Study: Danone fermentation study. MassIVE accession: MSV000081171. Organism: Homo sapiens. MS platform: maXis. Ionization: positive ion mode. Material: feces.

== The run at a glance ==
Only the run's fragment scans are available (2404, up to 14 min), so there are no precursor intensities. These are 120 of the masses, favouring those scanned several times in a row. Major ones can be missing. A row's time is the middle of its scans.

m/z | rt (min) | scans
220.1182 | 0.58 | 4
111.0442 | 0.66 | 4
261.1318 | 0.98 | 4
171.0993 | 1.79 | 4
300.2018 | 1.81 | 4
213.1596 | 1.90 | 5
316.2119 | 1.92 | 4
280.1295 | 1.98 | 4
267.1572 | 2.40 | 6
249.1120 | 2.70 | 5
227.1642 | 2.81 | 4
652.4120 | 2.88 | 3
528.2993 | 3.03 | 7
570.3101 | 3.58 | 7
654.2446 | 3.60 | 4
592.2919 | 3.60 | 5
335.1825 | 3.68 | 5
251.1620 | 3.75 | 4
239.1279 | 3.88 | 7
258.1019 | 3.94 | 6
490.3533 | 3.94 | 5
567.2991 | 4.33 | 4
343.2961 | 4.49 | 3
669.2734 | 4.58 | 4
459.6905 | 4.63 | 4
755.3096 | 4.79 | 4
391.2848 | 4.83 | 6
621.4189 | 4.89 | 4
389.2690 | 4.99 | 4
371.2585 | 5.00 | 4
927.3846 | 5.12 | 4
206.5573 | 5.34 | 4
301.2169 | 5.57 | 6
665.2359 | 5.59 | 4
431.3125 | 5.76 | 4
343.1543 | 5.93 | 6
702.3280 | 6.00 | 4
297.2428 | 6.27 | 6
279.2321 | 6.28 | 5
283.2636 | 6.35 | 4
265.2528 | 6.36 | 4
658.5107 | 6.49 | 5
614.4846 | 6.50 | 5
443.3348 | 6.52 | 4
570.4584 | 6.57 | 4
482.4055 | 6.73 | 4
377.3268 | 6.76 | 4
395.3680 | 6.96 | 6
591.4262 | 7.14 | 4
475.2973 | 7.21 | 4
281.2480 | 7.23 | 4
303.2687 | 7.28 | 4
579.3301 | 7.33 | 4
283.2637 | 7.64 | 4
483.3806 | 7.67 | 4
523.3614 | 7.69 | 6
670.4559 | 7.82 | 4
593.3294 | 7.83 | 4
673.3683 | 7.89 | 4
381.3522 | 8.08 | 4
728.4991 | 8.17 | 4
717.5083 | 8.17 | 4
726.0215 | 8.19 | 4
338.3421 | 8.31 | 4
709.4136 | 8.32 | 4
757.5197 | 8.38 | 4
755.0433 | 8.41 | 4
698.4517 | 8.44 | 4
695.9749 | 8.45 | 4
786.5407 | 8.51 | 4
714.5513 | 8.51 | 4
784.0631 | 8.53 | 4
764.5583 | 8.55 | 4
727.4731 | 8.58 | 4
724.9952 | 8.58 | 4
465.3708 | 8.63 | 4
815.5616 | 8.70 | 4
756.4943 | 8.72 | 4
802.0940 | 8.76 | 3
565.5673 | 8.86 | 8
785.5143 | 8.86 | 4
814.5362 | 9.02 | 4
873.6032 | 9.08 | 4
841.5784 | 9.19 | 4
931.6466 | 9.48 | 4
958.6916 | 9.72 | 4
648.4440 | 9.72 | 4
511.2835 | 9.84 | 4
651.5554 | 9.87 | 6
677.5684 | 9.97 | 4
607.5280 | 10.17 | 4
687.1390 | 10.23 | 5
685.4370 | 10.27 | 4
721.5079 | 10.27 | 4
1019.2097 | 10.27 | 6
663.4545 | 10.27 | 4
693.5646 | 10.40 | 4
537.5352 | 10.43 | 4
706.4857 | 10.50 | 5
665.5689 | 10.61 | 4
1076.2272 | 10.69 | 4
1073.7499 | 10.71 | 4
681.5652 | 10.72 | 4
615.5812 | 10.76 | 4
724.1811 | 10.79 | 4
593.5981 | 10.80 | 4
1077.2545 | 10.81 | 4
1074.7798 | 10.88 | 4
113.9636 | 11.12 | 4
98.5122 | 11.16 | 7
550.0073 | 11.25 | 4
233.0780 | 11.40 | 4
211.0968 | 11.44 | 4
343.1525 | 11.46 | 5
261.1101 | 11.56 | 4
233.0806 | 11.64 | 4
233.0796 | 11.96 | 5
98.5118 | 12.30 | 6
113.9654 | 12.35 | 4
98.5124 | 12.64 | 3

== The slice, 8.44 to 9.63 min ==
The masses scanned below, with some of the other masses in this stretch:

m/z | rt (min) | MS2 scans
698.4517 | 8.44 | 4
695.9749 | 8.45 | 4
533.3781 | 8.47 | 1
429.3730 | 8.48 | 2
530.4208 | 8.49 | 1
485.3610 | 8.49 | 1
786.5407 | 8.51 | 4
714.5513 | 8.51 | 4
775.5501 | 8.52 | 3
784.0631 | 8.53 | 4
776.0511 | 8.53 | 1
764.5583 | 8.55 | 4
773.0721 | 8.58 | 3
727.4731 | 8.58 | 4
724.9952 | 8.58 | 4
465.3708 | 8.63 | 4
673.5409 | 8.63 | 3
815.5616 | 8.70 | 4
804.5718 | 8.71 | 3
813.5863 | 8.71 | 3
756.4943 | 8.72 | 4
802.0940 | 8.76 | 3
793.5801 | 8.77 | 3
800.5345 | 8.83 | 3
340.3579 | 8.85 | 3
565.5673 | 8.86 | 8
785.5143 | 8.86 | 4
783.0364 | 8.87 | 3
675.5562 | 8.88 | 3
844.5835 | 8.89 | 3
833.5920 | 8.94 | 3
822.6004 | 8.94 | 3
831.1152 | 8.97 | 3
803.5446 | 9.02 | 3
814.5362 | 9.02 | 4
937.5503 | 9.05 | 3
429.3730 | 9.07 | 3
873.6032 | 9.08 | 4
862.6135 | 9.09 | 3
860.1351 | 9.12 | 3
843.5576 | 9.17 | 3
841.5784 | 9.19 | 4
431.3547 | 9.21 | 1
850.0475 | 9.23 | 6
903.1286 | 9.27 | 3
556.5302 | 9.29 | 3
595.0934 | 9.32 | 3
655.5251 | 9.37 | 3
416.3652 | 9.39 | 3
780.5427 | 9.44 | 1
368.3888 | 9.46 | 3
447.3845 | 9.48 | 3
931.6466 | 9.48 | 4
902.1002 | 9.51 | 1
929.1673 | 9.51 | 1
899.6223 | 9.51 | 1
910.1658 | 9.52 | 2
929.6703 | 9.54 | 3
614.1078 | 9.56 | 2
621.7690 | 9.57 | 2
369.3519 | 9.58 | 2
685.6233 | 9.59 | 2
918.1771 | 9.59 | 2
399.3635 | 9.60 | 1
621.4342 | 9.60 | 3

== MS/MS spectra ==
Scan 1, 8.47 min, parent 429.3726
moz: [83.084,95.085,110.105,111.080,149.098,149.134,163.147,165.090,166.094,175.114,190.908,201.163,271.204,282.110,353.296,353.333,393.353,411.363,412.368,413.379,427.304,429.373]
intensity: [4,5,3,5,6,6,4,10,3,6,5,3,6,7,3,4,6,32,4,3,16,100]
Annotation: Composition C29H49O2+; not identified further.

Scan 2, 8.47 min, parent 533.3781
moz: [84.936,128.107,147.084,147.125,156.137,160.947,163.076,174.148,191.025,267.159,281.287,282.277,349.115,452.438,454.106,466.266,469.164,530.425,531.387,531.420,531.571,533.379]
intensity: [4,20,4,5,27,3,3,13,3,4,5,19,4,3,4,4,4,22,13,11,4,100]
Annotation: Small ions: 128.107 C7H14NO+. Formula: undetermined. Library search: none.

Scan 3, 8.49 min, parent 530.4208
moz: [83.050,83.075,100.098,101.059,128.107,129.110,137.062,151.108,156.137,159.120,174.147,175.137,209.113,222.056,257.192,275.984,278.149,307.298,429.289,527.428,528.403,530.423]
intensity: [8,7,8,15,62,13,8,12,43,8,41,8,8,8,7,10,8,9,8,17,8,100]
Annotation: Tentative composition C33H56NO4+.

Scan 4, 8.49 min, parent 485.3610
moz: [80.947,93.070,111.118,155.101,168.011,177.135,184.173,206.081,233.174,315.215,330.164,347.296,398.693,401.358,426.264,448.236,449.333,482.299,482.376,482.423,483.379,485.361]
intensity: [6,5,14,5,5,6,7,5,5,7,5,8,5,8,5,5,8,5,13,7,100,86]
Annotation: Tentative composition C29H50NaO4+. This ion alone may not settle the call.

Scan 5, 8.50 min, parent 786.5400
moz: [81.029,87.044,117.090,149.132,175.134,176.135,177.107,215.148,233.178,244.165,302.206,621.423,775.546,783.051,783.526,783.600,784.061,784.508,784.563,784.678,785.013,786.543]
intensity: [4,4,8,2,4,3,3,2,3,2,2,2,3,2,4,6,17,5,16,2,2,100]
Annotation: Tentative composition C44H78NNaO7P+. This ion alone may not settle the call.

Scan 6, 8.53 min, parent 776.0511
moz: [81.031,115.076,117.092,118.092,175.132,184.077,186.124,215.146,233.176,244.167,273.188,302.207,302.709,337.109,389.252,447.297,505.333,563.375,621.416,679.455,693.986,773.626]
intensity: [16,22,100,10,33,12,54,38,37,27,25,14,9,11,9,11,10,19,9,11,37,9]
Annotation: Small ions: 115.076 C6H11O2+. Formula: undetermined. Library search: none.

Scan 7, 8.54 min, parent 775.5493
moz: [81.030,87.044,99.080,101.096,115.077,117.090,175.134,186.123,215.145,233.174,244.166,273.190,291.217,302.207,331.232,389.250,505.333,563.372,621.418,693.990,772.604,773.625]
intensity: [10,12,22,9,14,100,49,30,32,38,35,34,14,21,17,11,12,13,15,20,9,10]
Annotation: Small ions: 101.096 C6H13O+, 99.080 C6H11O+, 87.044 C4H7O2+. Formula: undetermined. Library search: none.

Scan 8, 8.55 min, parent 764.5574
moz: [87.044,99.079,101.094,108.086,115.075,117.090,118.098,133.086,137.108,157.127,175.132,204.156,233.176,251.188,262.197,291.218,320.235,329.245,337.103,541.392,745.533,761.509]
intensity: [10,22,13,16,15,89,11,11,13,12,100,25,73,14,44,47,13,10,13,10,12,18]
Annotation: Tentative composition C44H79NO7P+. This scan alone may not settle the call.

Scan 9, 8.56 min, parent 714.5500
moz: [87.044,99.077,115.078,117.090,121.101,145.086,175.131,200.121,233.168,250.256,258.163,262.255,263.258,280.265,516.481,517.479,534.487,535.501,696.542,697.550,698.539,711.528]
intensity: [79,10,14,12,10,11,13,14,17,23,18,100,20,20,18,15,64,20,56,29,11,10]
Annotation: Composition C40H76NO9+; not identified further. This scan alone may not settle the call.

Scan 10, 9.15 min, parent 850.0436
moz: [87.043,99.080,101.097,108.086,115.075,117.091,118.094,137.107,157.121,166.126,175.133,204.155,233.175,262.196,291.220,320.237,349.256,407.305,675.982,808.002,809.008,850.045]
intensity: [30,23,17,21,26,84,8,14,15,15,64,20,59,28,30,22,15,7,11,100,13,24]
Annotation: Small ions: 117.091 C6H13O2+, 115.075 C6H11O2+, 99.080 C6H11O+. Formula: undetermined. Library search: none.

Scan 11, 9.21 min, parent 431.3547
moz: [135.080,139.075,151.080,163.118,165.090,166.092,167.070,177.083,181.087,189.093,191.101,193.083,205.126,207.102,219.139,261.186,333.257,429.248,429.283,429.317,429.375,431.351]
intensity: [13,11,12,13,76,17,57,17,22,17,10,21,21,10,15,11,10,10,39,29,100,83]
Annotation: Small ions: 167.070 C9H11O3+, 135.080 C9H11O+. Formula: undetermined. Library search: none.

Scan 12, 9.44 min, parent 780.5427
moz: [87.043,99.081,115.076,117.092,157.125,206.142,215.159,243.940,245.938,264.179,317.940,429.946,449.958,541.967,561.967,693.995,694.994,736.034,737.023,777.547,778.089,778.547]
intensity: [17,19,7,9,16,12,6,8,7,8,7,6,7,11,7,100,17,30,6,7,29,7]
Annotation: Small ions: 115.076 C6H11O2+, 99.081 C6H11O+. Formula: undetermined. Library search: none.

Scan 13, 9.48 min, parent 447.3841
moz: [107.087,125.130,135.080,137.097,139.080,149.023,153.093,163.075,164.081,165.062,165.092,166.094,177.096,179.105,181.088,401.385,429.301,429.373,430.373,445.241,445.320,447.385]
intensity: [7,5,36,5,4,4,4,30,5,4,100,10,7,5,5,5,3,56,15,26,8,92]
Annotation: Tentative composition C29H51O3+. This ion alone may not settle the call.

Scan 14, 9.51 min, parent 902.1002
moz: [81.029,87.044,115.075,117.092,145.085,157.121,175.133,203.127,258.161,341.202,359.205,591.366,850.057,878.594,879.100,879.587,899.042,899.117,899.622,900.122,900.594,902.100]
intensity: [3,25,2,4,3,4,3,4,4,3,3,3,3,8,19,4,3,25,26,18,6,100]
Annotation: Small ions: 115.075 C6H11O2+, 87.044 C4H7O2+. Formula: undetermined. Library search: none.

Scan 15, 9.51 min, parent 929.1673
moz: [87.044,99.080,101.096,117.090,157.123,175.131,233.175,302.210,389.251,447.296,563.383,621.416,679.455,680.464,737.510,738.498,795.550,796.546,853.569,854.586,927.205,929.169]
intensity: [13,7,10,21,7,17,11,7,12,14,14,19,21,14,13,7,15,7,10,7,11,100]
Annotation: Small ions: 99.080 C6H11O+, 87.044 C4H7O2+. Formula: undetermined. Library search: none.

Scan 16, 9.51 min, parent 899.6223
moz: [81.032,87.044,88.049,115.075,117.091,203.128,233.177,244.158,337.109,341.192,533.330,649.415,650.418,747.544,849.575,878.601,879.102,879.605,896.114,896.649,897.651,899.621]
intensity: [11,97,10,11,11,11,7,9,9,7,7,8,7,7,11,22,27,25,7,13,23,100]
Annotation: Small ions: 117.091 C6H13O2+, 87.044 C4H7O2+. Formula: undetermined. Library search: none.

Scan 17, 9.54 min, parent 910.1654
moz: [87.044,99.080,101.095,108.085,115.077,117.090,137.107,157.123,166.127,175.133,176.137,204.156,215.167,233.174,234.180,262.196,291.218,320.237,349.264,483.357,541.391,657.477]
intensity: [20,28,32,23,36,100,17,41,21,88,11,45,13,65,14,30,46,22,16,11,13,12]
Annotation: Small ions: 157.123 C9H17O2+, 137.107 C8H13N2+, 99.080 C6H11O+, 87.044 C4H7O2+. Formula: undetermined. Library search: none.

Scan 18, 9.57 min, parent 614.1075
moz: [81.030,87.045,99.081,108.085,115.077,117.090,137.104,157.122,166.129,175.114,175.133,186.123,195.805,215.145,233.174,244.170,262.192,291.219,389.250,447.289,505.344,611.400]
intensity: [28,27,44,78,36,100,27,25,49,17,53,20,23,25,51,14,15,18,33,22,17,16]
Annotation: Small ions: 157.122 C9H17O2+. Formula: undetermined. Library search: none.

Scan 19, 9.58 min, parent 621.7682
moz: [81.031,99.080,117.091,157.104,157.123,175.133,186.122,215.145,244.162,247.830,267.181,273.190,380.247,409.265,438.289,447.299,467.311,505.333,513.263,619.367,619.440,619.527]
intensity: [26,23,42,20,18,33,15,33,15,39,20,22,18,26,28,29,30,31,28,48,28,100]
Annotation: Small ions: 117.091 C6H13O2+, 99.080 C6H11O+. Formula: undetermined. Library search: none.

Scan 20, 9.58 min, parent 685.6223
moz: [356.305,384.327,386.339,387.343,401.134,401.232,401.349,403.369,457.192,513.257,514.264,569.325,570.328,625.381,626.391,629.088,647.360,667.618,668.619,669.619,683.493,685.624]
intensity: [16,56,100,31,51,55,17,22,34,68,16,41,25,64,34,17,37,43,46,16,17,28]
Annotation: Tentative composition C44H81N2O3+. This scan alone may not settle the call. Some main peaks are unassigned, so the spectrum may be mixed.

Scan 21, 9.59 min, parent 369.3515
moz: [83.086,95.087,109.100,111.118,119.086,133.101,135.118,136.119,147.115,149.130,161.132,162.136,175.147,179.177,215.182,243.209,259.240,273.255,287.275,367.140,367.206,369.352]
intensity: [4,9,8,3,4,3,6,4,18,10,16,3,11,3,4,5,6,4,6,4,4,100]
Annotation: Composition C27H45+; not identified further.

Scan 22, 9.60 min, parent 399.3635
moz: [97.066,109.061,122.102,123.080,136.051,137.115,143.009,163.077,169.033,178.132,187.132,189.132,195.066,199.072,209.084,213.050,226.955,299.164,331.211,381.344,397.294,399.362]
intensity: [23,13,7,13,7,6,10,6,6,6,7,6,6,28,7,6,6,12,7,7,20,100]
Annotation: Composition C28H47O+; not identified further. This scan alone may not settle the call.

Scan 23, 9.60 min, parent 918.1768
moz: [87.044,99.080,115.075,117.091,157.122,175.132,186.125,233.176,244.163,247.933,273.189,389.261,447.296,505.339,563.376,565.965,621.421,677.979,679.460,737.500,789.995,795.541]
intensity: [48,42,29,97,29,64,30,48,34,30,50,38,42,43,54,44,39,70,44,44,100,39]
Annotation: Small ions: 117.091 C6H13O2+, 99.080 C6H11O+, 87.044 C4H7O2+. Formula: undetermined. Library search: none.

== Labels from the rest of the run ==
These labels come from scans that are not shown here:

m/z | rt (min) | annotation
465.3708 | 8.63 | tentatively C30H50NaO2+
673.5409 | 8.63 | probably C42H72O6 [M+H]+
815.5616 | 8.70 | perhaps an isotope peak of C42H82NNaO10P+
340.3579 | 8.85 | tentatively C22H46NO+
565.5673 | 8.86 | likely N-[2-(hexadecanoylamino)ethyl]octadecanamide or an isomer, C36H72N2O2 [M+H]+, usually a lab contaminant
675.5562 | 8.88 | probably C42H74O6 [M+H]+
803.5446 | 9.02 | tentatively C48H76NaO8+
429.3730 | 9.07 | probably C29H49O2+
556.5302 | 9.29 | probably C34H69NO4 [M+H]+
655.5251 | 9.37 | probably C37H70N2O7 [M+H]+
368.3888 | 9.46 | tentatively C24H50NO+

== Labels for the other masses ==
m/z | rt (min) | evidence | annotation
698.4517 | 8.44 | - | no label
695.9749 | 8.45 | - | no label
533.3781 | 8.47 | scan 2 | no label
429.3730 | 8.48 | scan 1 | probably C29H49O2+
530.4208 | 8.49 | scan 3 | tentatively C33H56NO4+
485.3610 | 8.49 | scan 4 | tentatively C29H50NaO4+
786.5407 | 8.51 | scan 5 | tentatively C44H78NNaO7P+
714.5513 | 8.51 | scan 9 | probably C40H76NO9+
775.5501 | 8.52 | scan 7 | no label
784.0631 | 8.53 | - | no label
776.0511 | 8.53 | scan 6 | no label
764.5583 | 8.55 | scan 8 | tentatively C44H79NO7P+
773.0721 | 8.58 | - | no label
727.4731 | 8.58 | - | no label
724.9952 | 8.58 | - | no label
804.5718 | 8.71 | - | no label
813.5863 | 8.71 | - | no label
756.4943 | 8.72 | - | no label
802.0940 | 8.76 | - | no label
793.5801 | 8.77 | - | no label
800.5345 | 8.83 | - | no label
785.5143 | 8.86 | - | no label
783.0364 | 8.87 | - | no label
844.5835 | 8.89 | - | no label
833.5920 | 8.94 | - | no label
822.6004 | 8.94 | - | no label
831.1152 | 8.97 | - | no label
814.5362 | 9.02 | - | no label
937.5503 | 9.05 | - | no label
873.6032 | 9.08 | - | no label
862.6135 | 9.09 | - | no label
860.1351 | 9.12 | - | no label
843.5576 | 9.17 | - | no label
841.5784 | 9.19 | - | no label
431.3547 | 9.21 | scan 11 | no label
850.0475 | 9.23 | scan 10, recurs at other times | no label (perhaps background, or a peak's tail)
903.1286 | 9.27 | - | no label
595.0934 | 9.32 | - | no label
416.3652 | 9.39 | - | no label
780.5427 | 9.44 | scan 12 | no label
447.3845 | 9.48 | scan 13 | tentatively C29H51O3+
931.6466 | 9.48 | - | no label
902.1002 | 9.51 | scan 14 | no label
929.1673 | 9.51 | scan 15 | no label
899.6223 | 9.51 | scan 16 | no label
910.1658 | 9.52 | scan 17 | no label
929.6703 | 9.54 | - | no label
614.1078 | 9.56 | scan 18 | no label
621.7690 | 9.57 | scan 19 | no label
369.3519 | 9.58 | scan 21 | probably C27H45+
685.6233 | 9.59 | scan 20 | tentatively C44H81N2O3+ (the spectrum may be mixed)
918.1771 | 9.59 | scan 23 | no label
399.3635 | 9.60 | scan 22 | probably C28H47O+
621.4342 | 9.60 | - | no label